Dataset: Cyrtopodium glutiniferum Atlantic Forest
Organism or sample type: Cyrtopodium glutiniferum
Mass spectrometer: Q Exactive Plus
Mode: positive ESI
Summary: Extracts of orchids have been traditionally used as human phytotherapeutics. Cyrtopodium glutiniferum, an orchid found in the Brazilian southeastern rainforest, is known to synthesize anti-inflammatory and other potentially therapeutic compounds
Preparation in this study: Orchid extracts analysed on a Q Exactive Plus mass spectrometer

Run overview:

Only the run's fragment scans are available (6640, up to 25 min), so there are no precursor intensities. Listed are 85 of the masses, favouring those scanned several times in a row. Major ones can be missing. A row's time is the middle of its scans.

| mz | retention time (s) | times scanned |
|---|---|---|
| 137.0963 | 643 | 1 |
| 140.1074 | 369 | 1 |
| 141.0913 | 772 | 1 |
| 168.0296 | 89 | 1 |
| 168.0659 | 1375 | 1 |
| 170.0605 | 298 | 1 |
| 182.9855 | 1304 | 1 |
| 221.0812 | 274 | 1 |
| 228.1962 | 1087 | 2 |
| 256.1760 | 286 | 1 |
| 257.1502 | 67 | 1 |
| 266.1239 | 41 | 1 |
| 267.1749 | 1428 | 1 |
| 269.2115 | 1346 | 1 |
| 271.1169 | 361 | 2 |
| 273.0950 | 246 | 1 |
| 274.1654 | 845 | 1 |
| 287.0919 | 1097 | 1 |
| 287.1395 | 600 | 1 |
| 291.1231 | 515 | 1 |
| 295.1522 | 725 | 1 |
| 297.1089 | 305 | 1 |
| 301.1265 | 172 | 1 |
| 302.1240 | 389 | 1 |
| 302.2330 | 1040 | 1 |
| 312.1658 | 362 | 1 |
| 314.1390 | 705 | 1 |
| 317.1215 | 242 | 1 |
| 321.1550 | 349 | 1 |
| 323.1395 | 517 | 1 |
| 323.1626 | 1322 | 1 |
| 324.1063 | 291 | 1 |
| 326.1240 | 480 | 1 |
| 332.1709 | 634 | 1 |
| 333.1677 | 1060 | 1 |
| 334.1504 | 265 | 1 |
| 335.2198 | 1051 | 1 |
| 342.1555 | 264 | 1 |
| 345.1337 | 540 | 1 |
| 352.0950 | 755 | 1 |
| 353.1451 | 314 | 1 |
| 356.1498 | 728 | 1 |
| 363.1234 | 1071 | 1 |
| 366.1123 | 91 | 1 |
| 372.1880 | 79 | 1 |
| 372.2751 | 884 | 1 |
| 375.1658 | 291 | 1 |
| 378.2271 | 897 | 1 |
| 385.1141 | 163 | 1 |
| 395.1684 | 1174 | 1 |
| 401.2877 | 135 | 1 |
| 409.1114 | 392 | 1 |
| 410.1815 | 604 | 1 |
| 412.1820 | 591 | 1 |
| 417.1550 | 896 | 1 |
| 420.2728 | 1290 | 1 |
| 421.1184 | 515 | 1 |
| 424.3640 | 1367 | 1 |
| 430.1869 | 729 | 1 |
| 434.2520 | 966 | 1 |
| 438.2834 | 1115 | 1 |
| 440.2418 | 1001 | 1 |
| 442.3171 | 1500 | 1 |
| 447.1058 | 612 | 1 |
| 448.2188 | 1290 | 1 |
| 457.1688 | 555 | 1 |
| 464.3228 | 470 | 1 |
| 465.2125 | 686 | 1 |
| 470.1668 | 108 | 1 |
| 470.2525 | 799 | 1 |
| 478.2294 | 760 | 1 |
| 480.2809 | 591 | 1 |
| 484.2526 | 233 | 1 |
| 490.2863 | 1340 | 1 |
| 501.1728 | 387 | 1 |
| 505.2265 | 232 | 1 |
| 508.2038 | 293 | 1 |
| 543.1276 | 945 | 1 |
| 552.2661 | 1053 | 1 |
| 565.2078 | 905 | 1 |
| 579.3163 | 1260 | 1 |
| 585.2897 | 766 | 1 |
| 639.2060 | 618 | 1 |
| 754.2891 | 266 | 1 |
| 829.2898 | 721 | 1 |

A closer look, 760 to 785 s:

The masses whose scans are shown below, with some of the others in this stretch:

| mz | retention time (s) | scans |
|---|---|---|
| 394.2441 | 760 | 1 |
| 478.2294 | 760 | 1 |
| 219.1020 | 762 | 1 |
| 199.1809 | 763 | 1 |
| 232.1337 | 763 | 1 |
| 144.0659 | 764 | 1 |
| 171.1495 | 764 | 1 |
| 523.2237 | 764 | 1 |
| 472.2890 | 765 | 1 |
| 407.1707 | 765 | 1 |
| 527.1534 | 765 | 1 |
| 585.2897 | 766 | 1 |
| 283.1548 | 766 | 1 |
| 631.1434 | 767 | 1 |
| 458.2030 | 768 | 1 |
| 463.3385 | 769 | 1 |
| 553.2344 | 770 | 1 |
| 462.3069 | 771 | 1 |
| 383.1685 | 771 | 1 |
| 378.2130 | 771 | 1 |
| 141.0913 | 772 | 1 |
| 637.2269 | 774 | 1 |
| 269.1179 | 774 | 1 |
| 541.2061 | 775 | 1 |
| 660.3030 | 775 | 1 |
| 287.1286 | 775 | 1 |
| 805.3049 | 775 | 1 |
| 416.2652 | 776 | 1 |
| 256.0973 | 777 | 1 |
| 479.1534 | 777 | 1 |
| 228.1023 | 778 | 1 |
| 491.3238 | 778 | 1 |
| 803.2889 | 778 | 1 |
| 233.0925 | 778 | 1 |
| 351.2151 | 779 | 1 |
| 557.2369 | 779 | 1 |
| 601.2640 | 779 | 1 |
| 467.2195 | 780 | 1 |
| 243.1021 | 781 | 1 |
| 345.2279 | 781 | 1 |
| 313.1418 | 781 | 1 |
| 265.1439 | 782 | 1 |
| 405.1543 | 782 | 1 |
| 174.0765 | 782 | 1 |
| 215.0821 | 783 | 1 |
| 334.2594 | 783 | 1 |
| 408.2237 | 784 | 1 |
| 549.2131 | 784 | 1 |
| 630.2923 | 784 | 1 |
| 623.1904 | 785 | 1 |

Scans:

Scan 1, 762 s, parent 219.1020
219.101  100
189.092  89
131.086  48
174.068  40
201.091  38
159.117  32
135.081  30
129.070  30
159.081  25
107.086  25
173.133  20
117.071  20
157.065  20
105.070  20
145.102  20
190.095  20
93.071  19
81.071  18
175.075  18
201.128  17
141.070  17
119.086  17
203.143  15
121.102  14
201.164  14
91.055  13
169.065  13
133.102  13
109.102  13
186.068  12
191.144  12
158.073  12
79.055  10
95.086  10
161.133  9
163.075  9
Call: Ion formula C13H15O3+; adduct and structure open. Confidence 1.00.
Peak assignments: 219.101 precursor; 201.091 C13H13O2+ loss of H2O; 189.092 C12H13O2+ loss of CH2O; 186.068 C12H10O2+•; 174.068 C11H10O2+•; 169.065 C12H9O+; 163.075 C10H11O2+ loss of C3H4O; 159.081 C11H11O+ loss of C2H4O2; 158.073 C11H10O+•; 157.065 C11H9O+ loss of C2H6O2; 145.102 C11H13+ loss of C2H2O3; 141.070 C11H9+ loss of C2H6O3; 135.081 C9H11O+ loss of C4H4O2; 133.102 C10H13+ loss of C3H2O3; 131.086 C10H11+ loss of C3H4O3; 129.070 C10H9+ loss of C3H6O3; 121.102 C9H13+ loss of C4H2O3; 119.086 C9H11+; 117.071 C9H9+; 107.086 C8H11+; 105.070 C8H9+; 95.086 C7H11+; 93.071 C7H9+; 91.055 C7H7+; 81.071 C6H9+; 79.055 C6H7+

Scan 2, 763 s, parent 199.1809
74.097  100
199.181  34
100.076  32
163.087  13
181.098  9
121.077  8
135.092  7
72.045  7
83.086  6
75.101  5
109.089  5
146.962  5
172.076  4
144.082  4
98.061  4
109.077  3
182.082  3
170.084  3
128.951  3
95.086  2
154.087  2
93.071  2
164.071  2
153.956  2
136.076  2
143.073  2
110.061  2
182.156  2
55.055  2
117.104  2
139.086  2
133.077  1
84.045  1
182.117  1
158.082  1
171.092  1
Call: Ion C11H23N2O+, likely [M+H]+ of C11H22N2O; structure open. Confidence 0.97.
Structure candidates for C11H22N2O [M+H]+, most likely first: 3-cyclohexyl-1,1-diethylurea, CCN(CC)C(=O)NC1CCCCC1 17%; 3-(cyclopentylmethyl)-1,1-diethylurea, CCN(CC)C(=O)NCC1CCCC1 5%; none of these 78%
Peak assignments: 199.181 precursor; 100.076 C5H10NO+ loss of C6H13N; 83.086 C6H11+; 74.097 C4H12N+; 72.045 C3H6NO+

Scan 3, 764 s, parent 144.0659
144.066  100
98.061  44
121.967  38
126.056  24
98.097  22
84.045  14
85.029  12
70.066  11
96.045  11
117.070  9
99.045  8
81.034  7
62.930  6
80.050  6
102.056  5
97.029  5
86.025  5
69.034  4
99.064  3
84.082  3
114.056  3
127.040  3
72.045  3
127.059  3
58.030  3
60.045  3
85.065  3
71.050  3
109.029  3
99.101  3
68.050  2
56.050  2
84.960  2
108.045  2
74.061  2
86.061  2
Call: Ion formula C6H10NO3+; adduct and structure open. Confidence 1.00.
Peak assignments: 144.066 precursor; 127.040 C6H7O3+ loss of NH3; 126.056 C6H8NO2+ loss of H2O; 114.056 C5H8NO2+ loss of CH2O; 109.029 C6H5O2+ loss of H2O + NH3; 108.045 C6H6NO+ loss of 2 H2O; 102.056 C4H8NO2+ loss of C2H2O; 99.045 C5H7O2+ loss of CH3NO; 98.061 C5H8NO+ loss of CH2O2; 97.029 C5H5O2+ loss of CH5NO; 96.045 C5H6NO+ loss of CH4O2; 86.061 C4H8NO+ loss of C2H2O2; 86.025 C3H4NO2+ loss of C3H6O; 85.065 C5H9O+ loss of CHNO2; 85.029 C4H5O2+ loss of C2H5NO; 84.045 C4H6NO+ loss of C2H4O2; 81.034 C5H5O+ loss of CH5NO2; 80.050 C5H6N+ loss of CH2O2 + H2O; 74.061 C3H8NO+ loss of C3H2O2; 72.045 C3H6NO+ loss of C3H4O2; 71.050 C4H7O+ loss of C2H3NO2; 70.066 C4H8N+ loss of C2H2O3; 69.034 C4H5O+ loss of C2H5NO2; 68.050 C4H6N+ loss of C2H4O3; 60.045 C2H6NO+ loss of C4H4O2; 58.030 C2H4NO+ loss of C4H6O2; 56.050 C3H6N+ loss of C3H4O3

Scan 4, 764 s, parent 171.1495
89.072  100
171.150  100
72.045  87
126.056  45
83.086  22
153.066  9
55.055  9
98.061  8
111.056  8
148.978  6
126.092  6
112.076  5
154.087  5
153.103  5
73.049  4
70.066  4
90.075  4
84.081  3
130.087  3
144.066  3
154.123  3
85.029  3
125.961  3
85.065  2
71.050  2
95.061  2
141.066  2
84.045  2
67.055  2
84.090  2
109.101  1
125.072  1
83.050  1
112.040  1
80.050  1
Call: Ion C9H19N2O+, likely [M+H]+ of C9H18N2O; structure open. Confidence 0.95.
Structure candidates for C9H18N2O [M+H]+, most likely first: 3-Cyclohexyl-1,1-dimethylurea, CN(C)C(=O)NC1CCCCC1 20%; none of these 80%
Peak assignments: 171.150 precursor; 126.092 C7H12NO+ loss of C2H7N; 112.076 C6H10NO+ loss of C3H9N; 98.061 C5H8NO+ loss of C4H11N; 89.072 C3H9N2O+ loss of C6H10; 83.086 C6H11+ loss of C3H8N2O; 72.045 C3H6NO+ loss of C6H13N; 70.066 C4H8N+; 55.055 C4H7+

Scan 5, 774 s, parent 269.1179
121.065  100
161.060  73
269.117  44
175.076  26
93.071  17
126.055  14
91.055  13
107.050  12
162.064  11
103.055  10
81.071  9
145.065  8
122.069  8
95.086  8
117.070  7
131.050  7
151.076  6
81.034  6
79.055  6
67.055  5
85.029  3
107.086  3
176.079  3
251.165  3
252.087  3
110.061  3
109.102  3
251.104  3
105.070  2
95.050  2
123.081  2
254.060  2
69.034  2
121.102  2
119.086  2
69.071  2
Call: Ion formula C17H17O3+; adduct and structure open. Confidence 1.00.
Peak assignments: 269.117 precursor; 175.076 C11H11O2+ loss of C6H6O; 161.060 C10H9O2+; 151.076 C9H11O2+; 145.065 C10H9O+; 131.050 C9H7O+; 121.065 C8H9O+; 117.070 C9H9+; 107.050 C7H7O+; 103.055 C8H7+; 95.086 C7H11+; 93.071 C7H9+; 91.055 C7H7+; 81.071 C6H9+; 81.034 C5H5O+; 79.055 C6H7+; 67.055 C5H7+

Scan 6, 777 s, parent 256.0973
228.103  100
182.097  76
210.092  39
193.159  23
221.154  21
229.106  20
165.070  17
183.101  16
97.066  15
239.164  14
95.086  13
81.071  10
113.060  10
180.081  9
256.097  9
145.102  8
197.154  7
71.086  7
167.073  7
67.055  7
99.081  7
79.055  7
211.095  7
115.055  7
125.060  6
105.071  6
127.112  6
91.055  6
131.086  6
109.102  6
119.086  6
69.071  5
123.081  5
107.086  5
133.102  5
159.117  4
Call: Ion C15H14NO3+, likely [M+H]+ of C15H13NO3; structure open. Confidence 0.84.
Peak assignments: 256.097 precursor; 228.103 C14H14NO2+ loss of CO; 210.092 C14H12NO+ loss of CH2O2; 182.097 C13H12N+ loss of C2H2O3; 180.081 C13H10N+ loss of C2H4O3; 165.070 C13H9+ loss of C2H5NO3; 131.086 C10H11+; 125.060 C7H9O2+; 119.086 C9H11+; 115.055 C9H7+; 113.060 C6H9O2+; 105.071 C8H9+; 97.066 C6H9O+; 91.055 C7H7+; 81.071 C6H9+; 79.055 C6H7+; 69.071 C5H9+; 67.055 C5H7+

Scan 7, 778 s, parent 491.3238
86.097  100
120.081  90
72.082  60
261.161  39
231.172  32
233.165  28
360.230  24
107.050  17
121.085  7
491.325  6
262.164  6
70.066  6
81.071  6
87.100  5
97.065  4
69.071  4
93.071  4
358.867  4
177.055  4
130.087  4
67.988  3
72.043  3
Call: Ion C26H43N4O5+, likely [M+H]+ of C26H42N4O5; structure open. Confidence 0.99. Likely class: Polypeptides.
Peak assignments: 491.325 precursor; 360.230 C20H30N3O3+; 261.161 C15H21N2O2+; 233.165 C14H21N2O+; 231.172 C11H23N2O3+; 120.081 C8H10N+; 107.050 C7H7O+; 97.065 C6H9O+; 86.097 C5H12N+; 81.071 C6H9+; 72.082 C4H10N+; 70.066 C4H8N+; 69.071 C5H9+

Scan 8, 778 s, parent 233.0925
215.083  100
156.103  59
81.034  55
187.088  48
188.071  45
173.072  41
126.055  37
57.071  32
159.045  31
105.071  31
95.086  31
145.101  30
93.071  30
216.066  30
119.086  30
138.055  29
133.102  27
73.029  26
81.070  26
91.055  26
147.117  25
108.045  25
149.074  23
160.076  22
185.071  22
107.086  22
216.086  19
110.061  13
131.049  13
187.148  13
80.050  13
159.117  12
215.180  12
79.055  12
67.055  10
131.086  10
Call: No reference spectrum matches. Formula: undetermined. Losses from the precursor: H2O to 215.083, CH3NO to 188.071, CH2O2 to 187.088, C2H4O2 to 173.072. By mass alone: 156.103 C8H14NO2+, 145.101 C11H13+, 138.055 C7H8NO2+, 133.102 C10H13+, 131.086 C10H11+, 126.055 C6H8NO2+, 119.086 C9H11+, 110.061 C6H8NO+, 108.045 C6H6NO+, 107.086 C8H11+, 105.071 C8H9+, 95.086 C7H11+, 93.071 C7H9+, 91.055 C7H7+, 81.070 C6H9+, 81.034 C5H5O+, 80.050 C5H6N+, 79.055 C6H7+, 73.029 C3H5O2+, 67.055 C5H7+. Commonly read as 91.055 (benzyl or tropylium), though other structures fit.

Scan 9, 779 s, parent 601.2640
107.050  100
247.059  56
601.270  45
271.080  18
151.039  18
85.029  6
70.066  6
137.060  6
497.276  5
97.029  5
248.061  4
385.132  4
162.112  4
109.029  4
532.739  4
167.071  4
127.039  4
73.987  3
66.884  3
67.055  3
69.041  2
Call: Tentative composition C30H42NaO11+. Confidence 0.53.
Peak assignments: 601.270 precursor; 271.080 C10H16NaO7+; 247.059 C11H12NaO5+; 151.039 C8H7O3+; 137.060 C8H9O2+; 107.050 C7H7O+; 97.029 C5H5O2+; 85.029 C4H5O2+

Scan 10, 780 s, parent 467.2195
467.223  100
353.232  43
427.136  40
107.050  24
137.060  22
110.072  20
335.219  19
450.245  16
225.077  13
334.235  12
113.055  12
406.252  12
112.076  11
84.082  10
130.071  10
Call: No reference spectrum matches. Formula: undetermined. By mass alone: 112.076 C6H10NO+, 110.072 C5H8N3+, 107.050 C7H7O+, 84.082 C5H10N+. Commonly read as 110.072 (histidine immonium), 84.082 (lysine or pipecolate immonium), though other structures fit.

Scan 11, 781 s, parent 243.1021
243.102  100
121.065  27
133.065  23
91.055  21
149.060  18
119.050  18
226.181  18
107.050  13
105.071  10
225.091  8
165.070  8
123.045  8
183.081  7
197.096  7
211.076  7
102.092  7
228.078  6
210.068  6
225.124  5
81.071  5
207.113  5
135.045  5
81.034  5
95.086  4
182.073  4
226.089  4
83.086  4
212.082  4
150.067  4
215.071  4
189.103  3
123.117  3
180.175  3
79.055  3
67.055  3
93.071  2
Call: Ion formula C15H15O3+; adduct and structure open. Confidence 1.00.
Peak assignments: 243.102 precursor; 215.071 C13H11O3+ loss of C2H4; 211.076 C14H11O2+ loss of CH4O; 210.068 C14H10O2+•; 197.096 C14H13O+ loss of CH2O2; 183.081 C13H11O+ loss of C2H4O2; 182.073 C13H10O+•; 165.070 C13H9+ loss of C2H6O3; 149.060 C9H9O2+ loss of C6H6O; 135.045 C8H7O2+; 133.065 C9H9O+; 123.045 C7H7O2+; 121.065 C8H9O+; 119.050 C8H7O+; 107.050 C7H7O+; 105.071 C8H9+; 95.086 C7H11+; 93.071 C7H9+; 91.055 C7H7+; 81.071 C6H9+; 81.034 C5H5O+; 79.055 C6H7+; 67.055 C5H7+

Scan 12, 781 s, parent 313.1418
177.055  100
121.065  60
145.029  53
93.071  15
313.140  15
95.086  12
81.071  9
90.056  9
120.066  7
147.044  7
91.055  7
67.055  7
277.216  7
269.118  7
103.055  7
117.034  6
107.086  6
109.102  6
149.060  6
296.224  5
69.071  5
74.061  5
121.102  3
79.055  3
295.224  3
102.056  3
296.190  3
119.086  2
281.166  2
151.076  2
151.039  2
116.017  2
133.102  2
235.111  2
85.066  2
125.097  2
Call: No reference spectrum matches. Tentative formulas, best first: C12H26O7P+ 0.36; C17H22NaO4+ 0.09. By mass alone: 121.065 C8H9O+, 120.066 C4H10NO3+, 109.102 C8H13+, 107.086 C8H11+, 103.055 C8H7+, 95.086 C7H11+, 93.071 C7H9+, 91.055 C7H7+, 90.056 C3H8NO2+, 81.071 C6H9+, 67.055 C5H7+.

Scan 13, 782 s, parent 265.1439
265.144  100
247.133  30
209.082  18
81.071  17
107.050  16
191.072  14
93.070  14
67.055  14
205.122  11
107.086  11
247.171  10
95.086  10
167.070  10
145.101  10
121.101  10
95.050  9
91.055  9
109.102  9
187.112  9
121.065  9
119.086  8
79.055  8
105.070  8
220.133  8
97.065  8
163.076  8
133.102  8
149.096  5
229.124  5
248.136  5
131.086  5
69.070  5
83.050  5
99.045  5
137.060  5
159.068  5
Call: Ion formula C15H21O4+; adduct and structure open. Confidence 0.99.
Peak assignments: 265.144 precursor; 229.124 C15H17O2+ loss of 2 H2O; 209.082 C11H13O4+ loss of C4H8; 191.072 C11H11O3+ loss of C4H10O; 187.112 C13H15O+ loss of C2H6O3; 167.070 C9H11O3+ loss of C6H10O; 163.076 C10H11O2+; 149.096 C10H13O+; 145.101 C11H13+; 137.060 C8H9O2+; 133.102 C10H13+; 131.086 C10H11+; 121.101 C9H13+; 121.065 C8H9O+; 119.086 C9H11+; 109.102 C8H13+; 107.086 C8H11+; 107.050 C7H7O+; 105.070 C8H9+; 99.045 C5H7O2+; 97.065 C6H9O+; 95.086 C7H11+; 95.050 C6H7O+; 93.070 C7H9+; 91.055 C7H7+; 83.050 C5H7O+; 81.071 C6H9+; 79.055 C6H7+; 69.070 C5H9+; 67.055 C5H7+

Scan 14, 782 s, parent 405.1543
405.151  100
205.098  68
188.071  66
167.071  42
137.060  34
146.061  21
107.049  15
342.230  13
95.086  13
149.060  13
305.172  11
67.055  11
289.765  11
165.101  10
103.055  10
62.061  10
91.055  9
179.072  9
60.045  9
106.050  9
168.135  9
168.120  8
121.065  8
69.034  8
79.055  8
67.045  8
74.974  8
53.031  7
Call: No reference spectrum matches. Formula: undetermined. By mass alone: 107.049 C7H7O+, 103.055 C8H7+, 95.086 C7H11+, 79.055 C6H7+, 67.055 C5H7+.

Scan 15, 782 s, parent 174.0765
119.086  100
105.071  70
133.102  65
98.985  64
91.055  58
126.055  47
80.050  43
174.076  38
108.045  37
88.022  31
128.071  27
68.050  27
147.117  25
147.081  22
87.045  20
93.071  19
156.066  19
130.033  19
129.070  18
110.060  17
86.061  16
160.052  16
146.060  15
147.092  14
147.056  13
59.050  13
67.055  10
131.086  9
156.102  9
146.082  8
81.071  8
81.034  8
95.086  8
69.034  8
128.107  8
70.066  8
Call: Tentative composition C7H12NO4+.

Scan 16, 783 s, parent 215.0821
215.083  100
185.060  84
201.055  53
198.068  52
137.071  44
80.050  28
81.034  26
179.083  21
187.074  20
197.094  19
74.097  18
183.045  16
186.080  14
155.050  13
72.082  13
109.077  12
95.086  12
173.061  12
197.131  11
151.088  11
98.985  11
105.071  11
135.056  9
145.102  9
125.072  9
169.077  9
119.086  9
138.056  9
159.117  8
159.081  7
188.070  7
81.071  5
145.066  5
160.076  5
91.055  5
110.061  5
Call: Tentative composition C12H11N2O2+.

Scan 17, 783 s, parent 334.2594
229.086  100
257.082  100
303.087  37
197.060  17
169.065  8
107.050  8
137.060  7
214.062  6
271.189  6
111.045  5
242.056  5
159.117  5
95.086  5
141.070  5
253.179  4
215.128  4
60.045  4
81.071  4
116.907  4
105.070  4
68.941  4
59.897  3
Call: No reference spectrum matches. Formula: undetermined. By mass alone: 111.045 C6H7O2+, 107.050 C7H7O+.

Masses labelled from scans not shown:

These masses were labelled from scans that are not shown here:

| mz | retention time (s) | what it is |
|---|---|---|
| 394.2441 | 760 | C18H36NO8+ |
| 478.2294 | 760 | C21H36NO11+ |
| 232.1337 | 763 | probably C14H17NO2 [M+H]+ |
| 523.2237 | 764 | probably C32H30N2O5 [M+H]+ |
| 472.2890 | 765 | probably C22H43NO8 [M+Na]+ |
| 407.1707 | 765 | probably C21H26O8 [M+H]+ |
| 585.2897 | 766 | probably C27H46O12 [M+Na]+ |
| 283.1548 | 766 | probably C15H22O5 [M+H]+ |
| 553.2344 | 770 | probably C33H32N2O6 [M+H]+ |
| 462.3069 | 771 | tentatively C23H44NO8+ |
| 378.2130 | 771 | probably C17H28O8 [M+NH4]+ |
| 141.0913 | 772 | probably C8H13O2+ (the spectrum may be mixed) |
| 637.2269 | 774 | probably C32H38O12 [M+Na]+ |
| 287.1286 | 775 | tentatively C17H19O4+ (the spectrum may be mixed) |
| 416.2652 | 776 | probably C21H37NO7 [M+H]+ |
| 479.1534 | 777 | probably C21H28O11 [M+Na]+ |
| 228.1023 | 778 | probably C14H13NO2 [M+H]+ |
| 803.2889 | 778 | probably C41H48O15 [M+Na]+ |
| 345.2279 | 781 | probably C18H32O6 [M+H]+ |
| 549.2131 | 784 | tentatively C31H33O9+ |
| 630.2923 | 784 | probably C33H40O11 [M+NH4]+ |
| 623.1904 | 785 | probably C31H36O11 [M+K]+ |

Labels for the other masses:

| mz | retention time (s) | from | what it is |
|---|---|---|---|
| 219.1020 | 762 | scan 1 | C13H15O3+ |
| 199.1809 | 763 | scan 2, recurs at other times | probably C11H22N2O [M+H]+ (perhaps background, or a peak's tail) |
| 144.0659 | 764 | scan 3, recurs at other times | C6H10NO3+ (perhaps background, or a peak's tail) |
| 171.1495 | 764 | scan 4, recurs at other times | probably C9H18N2O [M+H]+ (perhaps background, or a peak's tail) |
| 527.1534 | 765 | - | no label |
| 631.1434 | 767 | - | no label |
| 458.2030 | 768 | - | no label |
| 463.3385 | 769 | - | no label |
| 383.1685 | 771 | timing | probably [M+Na]+ of the molecule that gives 378.2130 (C17H28O8) |
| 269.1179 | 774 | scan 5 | C17H17O3+ |
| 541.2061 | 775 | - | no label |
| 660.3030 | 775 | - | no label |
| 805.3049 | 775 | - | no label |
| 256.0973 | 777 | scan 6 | probably C15H13NO3 [M+H]+ |
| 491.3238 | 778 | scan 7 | probably C26H42N4O5 [M+H]+ |
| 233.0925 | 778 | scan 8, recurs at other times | no label (perhaps background, or a peak's tail) |
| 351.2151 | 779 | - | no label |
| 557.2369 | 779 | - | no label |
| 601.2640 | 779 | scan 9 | tentatively C30H42NaO11+ |
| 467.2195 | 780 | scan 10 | no label |
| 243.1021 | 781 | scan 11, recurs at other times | C15H15O3+ (perhaps background, or a peak's tail) |
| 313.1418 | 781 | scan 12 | no label |
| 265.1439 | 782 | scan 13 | C15H21O4+ |
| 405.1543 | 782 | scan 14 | no label |
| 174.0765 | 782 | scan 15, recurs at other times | tentatively C7H12NO4+ (perhaps background, or a peak's tail) |
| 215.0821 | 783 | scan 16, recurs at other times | tentatively C12H11N2O2+ (perhaps background, or a peak's tail) |
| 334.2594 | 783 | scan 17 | no label |
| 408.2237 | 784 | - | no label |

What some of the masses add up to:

- At 771 s, 2 masses probably come from one molecule, C17H28O8: 378.2130 [M+NH4]+ and 383.1685 [M+Na]+.